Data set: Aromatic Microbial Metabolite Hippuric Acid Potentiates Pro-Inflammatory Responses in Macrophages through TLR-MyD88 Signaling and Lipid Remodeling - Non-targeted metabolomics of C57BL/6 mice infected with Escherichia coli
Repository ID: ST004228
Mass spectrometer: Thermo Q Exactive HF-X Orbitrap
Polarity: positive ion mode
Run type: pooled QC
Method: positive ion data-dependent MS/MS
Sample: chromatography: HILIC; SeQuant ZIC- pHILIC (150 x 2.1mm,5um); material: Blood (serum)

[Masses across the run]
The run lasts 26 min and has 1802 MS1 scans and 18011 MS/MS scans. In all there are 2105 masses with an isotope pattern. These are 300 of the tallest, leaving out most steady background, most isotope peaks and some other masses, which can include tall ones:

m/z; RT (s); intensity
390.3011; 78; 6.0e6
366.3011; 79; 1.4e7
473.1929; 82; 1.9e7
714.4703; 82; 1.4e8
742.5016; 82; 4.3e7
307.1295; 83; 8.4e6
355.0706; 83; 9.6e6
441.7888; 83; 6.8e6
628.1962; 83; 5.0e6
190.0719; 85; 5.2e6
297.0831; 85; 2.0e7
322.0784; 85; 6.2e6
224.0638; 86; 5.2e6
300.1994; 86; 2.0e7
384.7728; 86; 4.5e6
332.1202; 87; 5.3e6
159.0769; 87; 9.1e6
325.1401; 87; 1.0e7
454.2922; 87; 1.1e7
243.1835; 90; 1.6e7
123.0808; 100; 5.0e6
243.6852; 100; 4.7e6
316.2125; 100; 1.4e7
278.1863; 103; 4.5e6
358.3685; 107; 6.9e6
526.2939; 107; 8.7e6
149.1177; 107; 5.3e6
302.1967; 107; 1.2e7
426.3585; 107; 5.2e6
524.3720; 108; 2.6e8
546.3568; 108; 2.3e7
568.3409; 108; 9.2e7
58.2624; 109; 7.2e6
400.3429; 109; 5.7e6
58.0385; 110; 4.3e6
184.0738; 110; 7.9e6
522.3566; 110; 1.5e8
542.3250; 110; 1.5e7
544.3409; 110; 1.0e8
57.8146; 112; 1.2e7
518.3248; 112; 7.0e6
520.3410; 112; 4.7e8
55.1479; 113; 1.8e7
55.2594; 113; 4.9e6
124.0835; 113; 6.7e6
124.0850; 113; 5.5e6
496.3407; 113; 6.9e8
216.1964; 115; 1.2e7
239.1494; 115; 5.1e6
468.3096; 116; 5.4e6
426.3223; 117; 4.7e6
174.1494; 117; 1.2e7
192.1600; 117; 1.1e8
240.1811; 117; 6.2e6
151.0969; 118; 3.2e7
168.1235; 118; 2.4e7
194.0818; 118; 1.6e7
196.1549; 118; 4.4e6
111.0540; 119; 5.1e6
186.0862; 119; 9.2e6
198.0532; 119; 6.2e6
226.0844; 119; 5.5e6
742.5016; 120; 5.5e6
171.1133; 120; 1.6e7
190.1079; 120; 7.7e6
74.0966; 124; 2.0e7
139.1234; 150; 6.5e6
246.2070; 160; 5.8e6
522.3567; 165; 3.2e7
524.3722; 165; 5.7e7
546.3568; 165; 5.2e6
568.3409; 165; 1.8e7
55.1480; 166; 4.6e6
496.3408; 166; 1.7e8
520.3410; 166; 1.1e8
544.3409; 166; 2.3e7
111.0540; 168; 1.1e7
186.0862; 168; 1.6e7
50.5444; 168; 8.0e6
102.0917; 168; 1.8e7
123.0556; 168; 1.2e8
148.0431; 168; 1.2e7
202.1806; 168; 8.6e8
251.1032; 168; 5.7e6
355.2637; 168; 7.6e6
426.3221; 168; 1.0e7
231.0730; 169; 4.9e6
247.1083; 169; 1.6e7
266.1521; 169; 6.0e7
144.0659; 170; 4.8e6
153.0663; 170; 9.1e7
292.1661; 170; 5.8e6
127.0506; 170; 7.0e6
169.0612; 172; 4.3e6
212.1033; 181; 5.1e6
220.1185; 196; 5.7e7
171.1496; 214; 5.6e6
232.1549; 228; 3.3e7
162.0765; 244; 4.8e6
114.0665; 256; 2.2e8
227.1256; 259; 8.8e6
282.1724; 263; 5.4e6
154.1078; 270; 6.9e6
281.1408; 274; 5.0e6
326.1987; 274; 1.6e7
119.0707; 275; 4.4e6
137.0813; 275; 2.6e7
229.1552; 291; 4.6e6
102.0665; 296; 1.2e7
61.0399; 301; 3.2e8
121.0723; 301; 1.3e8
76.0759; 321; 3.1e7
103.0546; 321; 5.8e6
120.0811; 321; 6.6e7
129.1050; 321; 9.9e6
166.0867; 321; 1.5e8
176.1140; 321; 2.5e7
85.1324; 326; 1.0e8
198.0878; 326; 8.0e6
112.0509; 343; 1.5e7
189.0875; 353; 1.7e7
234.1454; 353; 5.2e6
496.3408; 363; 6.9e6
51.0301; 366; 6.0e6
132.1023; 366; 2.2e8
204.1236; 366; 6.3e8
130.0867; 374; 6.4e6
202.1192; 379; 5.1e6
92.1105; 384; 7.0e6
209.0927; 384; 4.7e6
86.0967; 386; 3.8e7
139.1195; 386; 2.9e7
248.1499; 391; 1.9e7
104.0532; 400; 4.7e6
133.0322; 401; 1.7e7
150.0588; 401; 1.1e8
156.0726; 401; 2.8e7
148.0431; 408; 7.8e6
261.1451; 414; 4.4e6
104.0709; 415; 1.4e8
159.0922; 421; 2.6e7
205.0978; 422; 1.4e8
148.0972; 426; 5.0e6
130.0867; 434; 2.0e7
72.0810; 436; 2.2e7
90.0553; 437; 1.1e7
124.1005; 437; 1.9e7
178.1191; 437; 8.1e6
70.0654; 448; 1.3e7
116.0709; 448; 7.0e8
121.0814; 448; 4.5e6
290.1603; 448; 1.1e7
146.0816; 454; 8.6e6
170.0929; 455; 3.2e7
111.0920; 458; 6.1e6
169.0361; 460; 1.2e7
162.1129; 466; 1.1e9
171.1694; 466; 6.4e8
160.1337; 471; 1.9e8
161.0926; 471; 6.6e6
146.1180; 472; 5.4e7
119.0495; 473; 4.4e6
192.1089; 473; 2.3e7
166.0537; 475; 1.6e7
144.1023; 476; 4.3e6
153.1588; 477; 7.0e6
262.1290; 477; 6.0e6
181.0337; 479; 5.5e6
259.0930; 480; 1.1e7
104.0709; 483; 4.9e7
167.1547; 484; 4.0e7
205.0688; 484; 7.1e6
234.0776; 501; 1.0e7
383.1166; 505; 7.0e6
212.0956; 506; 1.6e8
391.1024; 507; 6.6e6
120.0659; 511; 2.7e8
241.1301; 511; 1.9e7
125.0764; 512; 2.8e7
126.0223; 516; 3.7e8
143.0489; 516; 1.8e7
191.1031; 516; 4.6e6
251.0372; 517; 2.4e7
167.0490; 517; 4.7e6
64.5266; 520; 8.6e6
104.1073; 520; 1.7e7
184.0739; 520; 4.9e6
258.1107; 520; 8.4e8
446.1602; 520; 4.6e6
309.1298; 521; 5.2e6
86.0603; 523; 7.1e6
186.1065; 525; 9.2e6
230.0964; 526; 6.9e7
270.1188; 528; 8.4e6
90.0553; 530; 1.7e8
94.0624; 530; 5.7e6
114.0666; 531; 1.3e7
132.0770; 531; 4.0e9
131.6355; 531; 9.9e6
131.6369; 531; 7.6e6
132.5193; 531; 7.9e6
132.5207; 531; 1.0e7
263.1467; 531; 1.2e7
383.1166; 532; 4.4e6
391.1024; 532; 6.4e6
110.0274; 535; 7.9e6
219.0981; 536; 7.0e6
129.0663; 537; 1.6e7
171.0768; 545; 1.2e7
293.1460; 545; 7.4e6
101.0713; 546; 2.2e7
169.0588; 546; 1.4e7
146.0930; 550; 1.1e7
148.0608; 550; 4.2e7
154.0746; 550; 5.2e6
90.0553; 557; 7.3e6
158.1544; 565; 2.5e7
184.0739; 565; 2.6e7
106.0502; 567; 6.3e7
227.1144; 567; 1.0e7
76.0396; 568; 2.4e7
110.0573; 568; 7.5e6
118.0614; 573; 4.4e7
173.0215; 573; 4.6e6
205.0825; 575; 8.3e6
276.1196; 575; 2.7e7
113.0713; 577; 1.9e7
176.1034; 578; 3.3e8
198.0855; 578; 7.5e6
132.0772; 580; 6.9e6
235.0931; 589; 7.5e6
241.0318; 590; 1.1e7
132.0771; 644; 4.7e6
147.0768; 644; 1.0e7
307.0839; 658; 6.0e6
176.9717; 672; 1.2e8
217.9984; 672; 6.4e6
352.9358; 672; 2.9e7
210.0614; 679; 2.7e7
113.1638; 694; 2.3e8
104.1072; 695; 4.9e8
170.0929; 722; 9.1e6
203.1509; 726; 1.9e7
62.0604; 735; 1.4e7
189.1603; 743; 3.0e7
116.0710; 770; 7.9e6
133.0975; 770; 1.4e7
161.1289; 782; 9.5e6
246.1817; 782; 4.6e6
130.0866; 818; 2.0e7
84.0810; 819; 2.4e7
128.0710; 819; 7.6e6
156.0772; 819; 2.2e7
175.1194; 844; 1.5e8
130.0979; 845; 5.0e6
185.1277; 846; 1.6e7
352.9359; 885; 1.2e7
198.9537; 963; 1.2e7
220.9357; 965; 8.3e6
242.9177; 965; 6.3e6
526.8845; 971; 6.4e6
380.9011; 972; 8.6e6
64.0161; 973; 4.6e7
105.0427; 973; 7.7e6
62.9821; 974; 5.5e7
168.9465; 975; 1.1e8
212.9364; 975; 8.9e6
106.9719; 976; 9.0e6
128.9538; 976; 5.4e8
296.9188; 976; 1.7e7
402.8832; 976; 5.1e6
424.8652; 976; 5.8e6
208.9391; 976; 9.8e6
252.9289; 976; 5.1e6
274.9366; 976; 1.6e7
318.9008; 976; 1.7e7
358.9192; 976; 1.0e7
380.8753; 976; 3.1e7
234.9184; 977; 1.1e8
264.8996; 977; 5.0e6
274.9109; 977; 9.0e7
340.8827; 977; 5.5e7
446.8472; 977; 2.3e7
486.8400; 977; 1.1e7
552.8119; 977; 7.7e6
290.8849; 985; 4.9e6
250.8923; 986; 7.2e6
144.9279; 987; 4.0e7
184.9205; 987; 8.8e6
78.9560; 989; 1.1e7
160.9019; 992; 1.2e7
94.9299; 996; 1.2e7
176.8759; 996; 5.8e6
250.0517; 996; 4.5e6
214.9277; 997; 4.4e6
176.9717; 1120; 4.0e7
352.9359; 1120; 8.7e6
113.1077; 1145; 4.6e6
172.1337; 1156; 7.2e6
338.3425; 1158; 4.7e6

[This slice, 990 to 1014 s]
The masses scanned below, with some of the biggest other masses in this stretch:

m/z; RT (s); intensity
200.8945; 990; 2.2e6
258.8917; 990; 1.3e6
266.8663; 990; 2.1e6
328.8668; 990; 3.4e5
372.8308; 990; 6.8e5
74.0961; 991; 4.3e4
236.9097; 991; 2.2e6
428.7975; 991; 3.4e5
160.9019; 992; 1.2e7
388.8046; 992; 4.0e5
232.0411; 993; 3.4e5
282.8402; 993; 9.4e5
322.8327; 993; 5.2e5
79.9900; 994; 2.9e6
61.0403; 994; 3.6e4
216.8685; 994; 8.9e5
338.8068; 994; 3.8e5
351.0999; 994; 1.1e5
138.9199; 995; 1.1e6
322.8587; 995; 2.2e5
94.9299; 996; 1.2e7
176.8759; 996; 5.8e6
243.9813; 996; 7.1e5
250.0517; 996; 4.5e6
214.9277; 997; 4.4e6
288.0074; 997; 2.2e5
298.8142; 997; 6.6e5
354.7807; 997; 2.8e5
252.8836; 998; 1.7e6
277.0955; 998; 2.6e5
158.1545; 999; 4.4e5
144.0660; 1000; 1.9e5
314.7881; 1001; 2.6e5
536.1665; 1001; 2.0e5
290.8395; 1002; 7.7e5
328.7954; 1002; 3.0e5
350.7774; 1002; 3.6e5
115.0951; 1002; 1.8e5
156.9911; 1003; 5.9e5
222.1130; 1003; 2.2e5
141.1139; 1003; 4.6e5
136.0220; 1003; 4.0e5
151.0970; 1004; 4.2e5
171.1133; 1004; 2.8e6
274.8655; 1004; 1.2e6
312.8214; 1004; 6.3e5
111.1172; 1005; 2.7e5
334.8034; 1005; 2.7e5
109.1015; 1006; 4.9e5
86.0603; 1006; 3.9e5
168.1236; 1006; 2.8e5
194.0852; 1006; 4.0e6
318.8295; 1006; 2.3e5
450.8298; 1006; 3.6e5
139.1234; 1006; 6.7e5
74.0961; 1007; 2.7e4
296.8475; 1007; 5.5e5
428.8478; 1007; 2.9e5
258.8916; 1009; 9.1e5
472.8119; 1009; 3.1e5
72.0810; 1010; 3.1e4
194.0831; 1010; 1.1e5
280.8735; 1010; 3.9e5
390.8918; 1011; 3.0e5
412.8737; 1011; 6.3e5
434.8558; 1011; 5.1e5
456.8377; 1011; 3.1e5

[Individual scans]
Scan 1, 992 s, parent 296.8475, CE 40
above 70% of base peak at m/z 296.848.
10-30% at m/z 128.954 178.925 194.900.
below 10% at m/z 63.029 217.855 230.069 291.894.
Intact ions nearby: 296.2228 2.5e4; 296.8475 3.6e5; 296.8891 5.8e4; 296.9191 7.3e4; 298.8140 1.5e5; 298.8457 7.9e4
Reads as inorganic or metal-containing ion. (p = 0.80)

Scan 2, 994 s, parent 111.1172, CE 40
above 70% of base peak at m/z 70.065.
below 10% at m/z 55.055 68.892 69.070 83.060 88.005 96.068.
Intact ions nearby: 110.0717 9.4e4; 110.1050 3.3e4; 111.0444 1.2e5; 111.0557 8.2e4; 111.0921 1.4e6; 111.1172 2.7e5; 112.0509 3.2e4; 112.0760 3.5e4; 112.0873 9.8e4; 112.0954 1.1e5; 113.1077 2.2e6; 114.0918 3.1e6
By mass alone: 69.070 C5H9+. The spectrum may be mixed.

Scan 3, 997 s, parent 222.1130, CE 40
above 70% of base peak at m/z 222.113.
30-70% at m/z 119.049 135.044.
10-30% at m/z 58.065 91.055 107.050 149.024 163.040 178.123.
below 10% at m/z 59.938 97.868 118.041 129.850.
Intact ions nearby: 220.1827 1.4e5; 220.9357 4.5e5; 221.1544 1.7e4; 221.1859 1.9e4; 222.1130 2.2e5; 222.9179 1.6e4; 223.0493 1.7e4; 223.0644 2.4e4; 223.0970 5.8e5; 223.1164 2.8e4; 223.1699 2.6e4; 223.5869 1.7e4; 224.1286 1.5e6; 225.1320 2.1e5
Ion C12H16NO3+, likely [M]+ of C12H16NO3; structure open. (p = 0.76).
Ranked candidates for C12H16NO3 [M]+: 0.20 C[N+](C)(C)CC(=O)c1ccc(C(=O)O)cc1 (in silico); 0.80 other
Assigned peaks: 222.113 C12H16NO3+ precursor; 178.123 C11H16NO+ loss of CO2; 163.040 C9H7O3+ loss of C3H9N; 149.024 C8H5O3+ loss of C4H11N; 135.044 C8H7O2+ loss of C4H9NO; 119.049 C8H7O+; 118.041 C8H6O+•; 107.050 C7H7O+; 91.055 C7H7+; 58.065 C3H8N+

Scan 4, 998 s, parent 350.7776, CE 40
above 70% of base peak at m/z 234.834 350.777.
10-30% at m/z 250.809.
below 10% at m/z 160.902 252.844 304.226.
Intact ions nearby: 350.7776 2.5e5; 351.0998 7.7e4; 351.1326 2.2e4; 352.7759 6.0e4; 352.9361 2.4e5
Reads as inorganic or metal-containing ion. (p = 0.80)

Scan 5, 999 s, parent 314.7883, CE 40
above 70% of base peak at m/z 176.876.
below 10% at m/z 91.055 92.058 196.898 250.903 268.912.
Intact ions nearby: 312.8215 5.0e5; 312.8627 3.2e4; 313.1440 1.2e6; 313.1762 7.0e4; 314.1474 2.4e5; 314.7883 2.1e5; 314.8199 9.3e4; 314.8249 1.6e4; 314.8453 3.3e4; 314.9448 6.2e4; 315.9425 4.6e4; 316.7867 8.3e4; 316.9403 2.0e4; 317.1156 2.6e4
Reads as inorganic or metal-containing ion. (p = 0.80)

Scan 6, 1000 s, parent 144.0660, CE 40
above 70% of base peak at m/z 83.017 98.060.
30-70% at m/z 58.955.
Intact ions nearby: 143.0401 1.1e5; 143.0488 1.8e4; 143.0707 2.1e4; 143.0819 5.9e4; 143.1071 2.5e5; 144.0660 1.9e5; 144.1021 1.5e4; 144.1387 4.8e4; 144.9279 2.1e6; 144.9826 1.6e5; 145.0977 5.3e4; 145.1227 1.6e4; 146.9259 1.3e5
Best ion formula, uncertain: C6H10NO3+.

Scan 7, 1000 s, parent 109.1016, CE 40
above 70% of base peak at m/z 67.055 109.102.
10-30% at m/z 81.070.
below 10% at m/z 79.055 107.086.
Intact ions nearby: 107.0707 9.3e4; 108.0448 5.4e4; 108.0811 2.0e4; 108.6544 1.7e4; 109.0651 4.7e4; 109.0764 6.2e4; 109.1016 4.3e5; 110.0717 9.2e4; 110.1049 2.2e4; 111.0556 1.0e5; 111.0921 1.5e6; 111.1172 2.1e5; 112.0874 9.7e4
Ion formula C8H13+; adduct and structure open. (p = 0.99).
Assigned peaks: 109.102 C8H13+ precursor; 81.070 C6H9+ loss of C2H4; 79.055 C6H7+ loss of C2H6; 67.055 C5H7+ loss of C3H6

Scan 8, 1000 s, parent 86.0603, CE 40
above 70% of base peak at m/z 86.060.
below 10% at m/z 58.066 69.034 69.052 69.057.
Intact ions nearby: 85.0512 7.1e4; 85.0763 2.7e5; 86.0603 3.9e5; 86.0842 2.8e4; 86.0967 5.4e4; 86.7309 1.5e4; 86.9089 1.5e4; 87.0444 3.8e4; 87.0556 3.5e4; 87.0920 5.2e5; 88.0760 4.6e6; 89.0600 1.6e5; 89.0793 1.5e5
Ion C4H8NO+, likely [M+H]+ of C4H7NO; structure open. (p = 0.74).
Ranked candidates for C4H7NO [M+H]+: 0.16 Methacrylamide, C=C(C)C(N)=O; 0.10 3-aminobut-3-en-2-one, C=C(N)C(C)=O; 0.06 2H-oxet-3-ylmethanamine, NCC1=COC1; 0.04 2-aminobut-3-enal, C=CC(N)C=O; 0.04 2-(aminomethyl)prop-2-enal, C=C(C=O)CN; 0.60 other
Assigned peaks: 86.060 C4H8NO+ precursor; 69.034 C4H5O+ loss of NH3; 58.066 C3H8N+ loss of CO

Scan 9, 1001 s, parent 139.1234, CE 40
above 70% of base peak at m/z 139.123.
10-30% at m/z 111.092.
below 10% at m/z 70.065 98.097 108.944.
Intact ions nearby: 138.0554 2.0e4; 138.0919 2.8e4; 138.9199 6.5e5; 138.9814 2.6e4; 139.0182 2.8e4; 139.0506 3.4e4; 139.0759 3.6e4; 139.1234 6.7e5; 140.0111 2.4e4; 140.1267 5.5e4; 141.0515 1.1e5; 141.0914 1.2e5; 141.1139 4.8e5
Ion formula C8H15N2+; adduct and structure open. (p = 1.00).
Assigned peaks: 139.123 C8H15N2+ precursor; 111.092 C6H11N2+ loss of C2H4; 98.097 C6H12N+ loss of C2H3N; 70.065 C4H8N+ loss of C4H7N

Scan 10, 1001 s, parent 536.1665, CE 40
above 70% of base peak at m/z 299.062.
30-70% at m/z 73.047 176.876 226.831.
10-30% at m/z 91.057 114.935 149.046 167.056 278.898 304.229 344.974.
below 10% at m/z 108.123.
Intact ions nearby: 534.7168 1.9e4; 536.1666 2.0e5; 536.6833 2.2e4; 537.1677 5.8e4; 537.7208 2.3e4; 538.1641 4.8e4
Reads as siloxane background ion. This scan alone may not settle the call. (p = 0.93)

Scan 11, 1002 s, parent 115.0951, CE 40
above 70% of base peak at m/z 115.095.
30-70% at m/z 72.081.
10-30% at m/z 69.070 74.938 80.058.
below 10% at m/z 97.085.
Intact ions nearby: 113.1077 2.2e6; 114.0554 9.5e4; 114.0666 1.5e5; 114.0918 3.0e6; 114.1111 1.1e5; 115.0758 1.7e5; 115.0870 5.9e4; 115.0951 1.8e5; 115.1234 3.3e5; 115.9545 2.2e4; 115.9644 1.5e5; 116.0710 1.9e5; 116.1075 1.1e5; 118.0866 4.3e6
Ion C6H12NO+, likely [M+H]+ of C6H11NO; structure open. What was isolated is the M+1 isotope of that ion. (p = 0.83) The spectrum may be mixed.

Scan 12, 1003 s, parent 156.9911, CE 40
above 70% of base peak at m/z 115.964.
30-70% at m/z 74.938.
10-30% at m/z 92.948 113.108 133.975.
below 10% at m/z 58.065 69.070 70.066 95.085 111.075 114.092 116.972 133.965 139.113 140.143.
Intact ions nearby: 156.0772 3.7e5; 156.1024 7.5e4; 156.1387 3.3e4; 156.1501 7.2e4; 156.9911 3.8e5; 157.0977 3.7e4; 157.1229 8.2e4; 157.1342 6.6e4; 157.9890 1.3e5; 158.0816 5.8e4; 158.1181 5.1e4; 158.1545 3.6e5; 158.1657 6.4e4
Reads as inorganic or metal-containing ion. (p = 0.80)

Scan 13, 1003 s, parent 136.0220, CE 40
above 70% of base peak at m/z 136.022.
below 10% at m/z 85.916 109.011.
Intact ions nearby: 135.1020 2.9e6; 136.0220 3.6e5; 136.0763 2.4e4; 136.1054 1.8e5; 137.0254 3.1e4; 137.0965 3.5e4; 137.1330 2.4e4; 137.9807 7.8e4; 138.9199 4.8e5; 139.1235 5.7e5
Best ion formula, uncertain: C7H6NS+. This scan alone may not settle the call. (p = 0.80).
Assigned peaks: 136.022 C7H6NS+ precursor; 109.011 C6H5S+ loss of HCN

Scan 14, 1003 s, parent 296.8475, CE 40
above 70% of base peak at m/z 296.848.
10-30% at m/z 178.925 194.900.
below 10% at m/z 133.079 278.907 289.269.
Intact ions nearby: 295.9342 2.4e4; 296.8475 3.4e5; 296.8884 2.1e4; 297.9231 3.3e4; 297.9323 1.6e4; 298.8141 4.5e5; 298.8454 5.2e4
Reads as inorganic or metal-containing ion. (p = 0.65)

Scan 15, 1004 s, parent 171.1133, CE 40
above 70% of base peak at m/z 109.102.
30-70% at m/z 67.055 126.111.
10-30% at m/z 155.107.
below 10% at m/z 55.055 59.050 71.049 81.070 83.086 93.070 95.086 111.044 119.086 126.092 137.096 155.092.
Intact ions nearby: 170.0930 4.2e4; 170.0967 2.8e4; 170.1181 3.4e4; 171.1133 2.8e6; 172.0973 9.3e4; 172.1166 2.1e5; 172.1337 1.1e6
Ion formula C8H15N2O2+; adduct and structure open.

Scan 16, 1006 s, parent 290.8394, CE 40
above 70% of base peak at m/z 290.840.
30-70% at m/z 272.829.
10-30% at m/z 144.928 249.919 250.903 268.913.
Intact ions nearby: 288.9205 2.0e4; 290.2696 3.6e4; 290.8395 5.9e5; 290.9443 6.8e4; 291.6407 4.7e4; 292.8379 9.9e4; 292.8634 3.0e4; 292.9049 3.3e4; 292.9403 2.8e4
Reads as inorganic or metal-containing ion. (p = 0.80)

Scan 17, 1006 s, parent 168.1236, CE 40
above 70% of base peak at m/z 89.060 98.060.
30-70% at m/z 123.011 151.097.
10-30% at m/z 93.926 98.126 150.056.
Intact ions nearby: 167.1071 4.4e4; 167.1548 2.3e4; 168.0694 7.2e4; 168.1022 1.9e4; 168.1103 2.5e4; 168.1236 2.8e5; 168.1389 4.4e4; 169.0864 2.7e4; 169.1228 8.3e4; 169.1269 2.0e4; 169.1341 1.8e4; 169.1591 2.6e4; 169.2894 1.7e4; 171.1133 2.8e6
Ion formula C6H18NO4+; adduct and structure open. (p = 1.00). Likely class: Organooxygen compounds.
Assigned peaks: 151.097 C6H15O4+ loss of NH3; 89.060 C4H9O2+

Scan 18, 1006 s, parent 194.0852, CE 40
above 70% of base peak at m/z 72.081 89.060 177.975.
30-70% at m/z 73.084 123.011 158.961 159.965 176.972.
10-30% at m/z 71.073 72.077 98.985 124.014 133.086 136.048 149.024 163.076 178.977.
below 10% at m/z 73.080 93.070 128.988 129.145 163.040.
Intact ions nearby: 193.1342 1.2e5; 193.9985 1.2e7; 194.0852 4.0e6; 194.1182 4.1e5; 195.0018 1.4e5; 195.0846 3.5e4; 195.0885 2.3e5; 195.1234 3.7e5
Ion formula C7H16NO3S+; adduct and structure open. Another ion of the same compound would help confirm this. Much of the strong signal is not assigned to this ion. The spectrum may be mixed.

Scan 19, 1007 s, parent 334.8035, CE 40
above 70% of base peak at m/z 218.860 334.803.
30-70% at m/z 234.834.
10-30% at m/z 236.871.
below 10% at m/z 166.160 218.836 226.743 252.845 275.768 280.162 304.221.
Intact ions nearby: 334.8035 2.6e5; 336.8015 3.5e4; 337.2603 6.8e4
Reads as inorganic or metal-containing ion. (p = 0.80)

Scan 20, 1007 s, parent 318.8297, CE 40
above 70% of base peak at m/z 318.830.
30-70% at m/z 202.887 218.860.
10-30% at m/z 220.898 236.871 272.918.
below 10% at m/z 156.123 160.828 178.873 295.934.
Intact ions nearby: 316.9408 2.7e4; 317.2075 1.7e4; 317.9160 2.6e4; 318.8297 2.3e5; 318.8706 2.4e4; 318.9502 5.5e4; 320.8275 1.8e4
Reads as inorganic or metal-containing ion. (p = 0.80)

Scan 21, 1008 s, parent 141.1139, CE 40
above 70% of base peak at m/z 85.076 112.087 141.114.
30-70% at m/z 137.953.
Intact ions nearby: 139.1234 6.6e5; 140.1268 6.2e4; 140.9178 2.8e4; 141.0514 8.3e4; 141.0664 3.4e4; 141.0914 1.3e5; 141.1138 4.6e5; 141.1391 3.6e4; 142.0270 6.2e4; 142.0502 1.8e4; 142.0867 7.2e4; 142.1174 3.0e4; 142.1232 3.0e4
[M+H]+ of C6H12N4; best candidate, uncertain: Methenamine, C1N2CN3CN1CN(C2)C3. (p = 0.66).
Ranked candidates for C6H12N4 [M+H]+: 0.66 Methenamine, C1N2CN3CN1CN(C2)C3; 0.05 1,3,5,7-tetrazatricyclo[5.1.1.13,5]decane, C1N2CN1CN1CN(C1)C2; 0.29 other
Assigned peaks: 141.114 C6H13N4+ precursor; 112.087 C5H10N3+ loss of CH3N; 85.076 C4H9N2+ loss of C2H4N2

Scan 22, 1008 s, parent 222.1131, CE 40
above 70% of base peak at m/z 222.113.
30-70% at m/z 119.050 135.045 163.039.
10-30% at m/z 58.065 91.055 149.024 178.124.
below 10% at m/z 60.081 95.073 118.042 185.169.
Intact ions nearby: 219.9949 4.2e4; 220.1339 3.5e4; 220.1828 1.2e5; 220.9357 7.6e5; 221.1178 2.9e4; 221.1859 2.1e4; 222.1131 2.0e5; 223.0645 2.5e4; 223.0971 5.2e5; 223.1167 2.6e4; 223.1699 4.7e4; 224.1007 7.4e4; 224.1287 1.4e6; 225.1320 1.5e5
Ion C12H16NO3+, likely [M]+ of C12H16NO3; structure open. (p = 0.76).
Ranked candidates for C12H16NO3 [M]+: 0.20 C[N+](C)(C)CC(=O)c1ccc(C(=O)O)cc1 (in silico); 0.80 other
Assigned peaks: 222.113 C12H16NO3+ precursor; 178.124 C11H16NO+ loss of CO2; 163.039 C9H7O3+ loss of C3H9N; 149.024 C8H5O3+ loss of C4H11N; 135.045 C8H7O2+ loss of C4H9NO; 119.050 C8H7O+; 118.042 C8H6O+•; 91.055 C7H7+; 60.081 C3H10N+; 58.065 C3H8N+

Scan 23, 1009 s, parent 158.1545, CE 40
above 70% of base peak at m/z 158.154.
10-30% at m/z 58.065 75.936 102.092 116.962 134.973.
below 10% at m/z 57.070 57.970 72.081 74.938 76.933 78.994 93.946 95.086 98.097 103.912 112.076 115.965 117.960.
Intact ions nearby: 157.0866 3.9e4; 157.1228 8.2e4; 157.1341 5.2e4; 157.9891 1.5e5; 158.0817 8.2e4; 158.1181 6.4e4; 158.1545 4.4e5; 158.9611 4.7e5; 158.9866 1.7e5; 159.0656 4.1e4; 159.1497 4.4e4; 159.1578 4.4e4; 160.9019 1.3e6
Best ion formula, uncertain: C9H20NO+.

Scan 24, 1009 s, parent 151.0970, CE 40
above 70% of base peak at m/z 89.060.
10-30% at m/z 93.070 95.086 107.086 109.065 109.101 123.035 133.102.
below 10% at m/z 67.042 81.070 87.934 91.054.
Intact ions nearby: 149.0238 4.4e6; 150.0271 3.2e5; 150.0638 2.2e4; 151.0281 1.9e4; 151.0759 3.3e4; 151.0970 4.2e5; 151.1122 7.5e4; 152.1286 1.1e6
Tentatively Triethylene glycol, OCCOCCOCCO or a related isomer (C6H14O4, [M+H]+).

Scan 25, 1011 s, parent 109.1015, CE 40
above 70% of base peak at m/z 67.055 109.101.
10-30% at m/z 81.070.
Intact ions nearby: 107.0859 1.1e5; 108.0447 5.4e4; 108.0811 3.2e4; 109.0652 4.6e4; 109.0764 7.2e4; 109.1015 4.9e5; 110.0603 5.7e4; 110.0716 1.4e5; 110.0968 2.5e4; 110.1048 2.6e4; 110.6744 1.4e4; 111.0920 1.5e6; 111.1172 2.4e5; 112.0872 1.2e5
Ion formula C8H13+; adduct and structure open. (p = 1.00).
Assigned peaks: 109.101 C8H13+ precursor; 81.070 C6H9+ loss of C2H4; 67.055 C5H7+ loss of C3H6

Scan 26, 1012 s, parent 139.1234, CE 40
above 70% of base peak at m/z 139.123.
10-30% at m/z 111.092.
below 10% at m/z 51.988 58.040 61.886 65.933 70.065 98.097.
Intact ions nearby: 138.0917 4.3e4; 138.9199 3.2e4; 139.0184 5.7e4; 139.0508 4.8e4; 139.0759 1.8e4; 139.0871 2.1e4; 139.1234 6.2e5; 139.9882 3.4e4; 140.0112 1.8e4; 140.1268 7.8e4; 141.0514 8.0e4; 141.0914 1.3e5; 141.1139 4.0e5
Ion formula C8H15N2+; adduct and structure open. (p = 1.00).
Assigned peaks: 139.123 C8H15N2+ precursor; 111.092 C6H11N2+ loss of C2H4; 98.097 C6H12N+ loss of C2H3N; 70.065 C4H8N+ loss of C4H7N

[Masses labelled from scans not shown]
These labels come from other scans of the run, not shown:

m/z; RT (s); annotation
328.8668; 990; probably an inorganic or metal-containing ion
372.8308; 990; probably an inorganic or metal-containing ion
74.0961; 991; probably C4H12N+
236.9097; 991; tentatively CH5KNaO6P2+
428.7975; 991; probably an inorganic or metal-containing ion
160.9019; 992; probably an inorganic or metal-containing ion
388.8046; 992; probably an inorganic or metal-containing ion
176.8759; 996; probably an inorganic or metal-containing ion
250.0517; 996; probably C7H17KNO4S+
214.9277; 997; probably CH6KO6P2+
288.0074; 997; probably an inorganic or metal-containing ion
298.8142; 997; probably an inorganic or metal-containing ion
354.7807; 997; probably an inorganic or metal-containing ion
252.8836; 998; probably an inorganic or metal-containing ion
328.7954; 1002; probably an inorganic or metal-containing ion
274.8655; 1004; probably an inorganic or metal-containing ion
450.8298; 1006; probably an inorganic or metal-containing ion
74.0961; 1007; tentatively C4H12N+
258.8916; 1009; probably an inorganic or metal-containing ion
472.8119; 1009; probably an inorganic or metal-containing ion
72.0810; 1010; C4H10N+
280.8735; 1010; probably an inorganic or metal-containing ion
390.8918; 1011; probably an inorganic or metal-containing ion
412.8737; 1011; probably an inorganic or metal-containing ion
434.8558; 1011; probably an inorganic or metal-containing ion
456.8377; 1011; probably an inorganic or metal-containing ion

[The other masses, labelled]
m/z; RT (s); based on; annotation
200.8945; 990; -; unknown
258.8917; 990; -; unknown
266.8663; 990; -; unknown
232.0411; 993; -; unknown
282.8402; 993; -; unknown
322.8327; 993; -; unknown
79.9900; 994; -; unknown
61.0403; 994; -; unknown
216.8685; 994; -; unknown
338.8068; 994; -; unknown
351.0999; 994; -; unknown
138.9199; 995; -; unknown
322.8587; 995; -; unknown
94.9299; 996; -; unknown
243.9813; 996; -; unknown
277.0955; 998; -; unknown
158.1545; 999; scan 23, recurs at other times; tentatively C9H20NO+ (perhaps background, or a peak's tail)
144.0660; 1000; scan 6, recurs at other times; tentatively C6H10NO3+ (perhaps background, or a peak's tail)
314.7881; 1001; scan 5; probably an inorganic or metal-containing ion
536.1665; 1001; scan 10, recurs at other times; probably a siloxane background ion (perhaps background, or a peak's tail)
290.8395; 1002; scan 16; probably an inorganic or metal-containing ion
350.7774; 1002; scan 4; probably an inorganic or metal-containing ion
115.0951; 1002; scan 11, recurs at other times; perhaps an isotope peak of C6H12NO+ (perhaps background, or a peak's tail)
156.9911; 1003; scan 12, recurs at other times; probably an inorganic or metal-containing ion (perhaps background, or a peak's tail)
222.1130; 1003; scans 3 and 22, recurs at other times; probably C12H16NO3 [M]+ (perhaps background, or a peak's tail)
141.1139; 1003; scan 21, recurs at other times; tentatively Methenamine, C6H12N4 [M+H]+, usually a lab contaminant (perhaps background, or a peak's tail)
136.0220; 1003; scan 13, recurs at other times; tentatively C7H6NS+ (perhaps background, or a peak's tail)
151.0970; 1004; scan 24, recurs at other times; tentatively Triethylene glycol or an isomer, C6H14O4 [M+H]+, usually a lab contaminant (perhaps background, or a peak's tail)
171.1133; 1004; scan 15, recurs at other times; probably C8H15N2O2+ (perhaps background, or a peak's tail)
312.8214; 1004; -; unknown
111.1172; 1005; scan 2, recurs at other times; unknown (perhaps background, or a peak's tail)
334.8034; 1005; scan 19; probably an inorganic or metal-containing ion
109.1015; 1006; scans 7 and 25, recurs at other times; C8H13+ (perhaps background, or a peak's tail)
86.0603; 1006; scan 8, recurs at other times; probably C4H7NO [M+H]+ (perhaps background, or a peak's tail)
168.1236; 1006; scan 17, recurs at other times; C6H18NO4+ (perhaps background, or a peak's tail)
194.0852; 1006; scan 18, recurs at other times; probably C7H16NO3S+ (the spectrum may be mixed) (perhaps background, or a peak's tail)
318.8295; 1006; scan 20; probably an inorganic or metal-containing ion
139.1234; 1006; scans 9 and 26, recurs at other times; C8H15N2+ (perhaps background, or a peak's tail)
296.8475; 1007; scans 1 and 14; probably an inorganic or metal-containing ion
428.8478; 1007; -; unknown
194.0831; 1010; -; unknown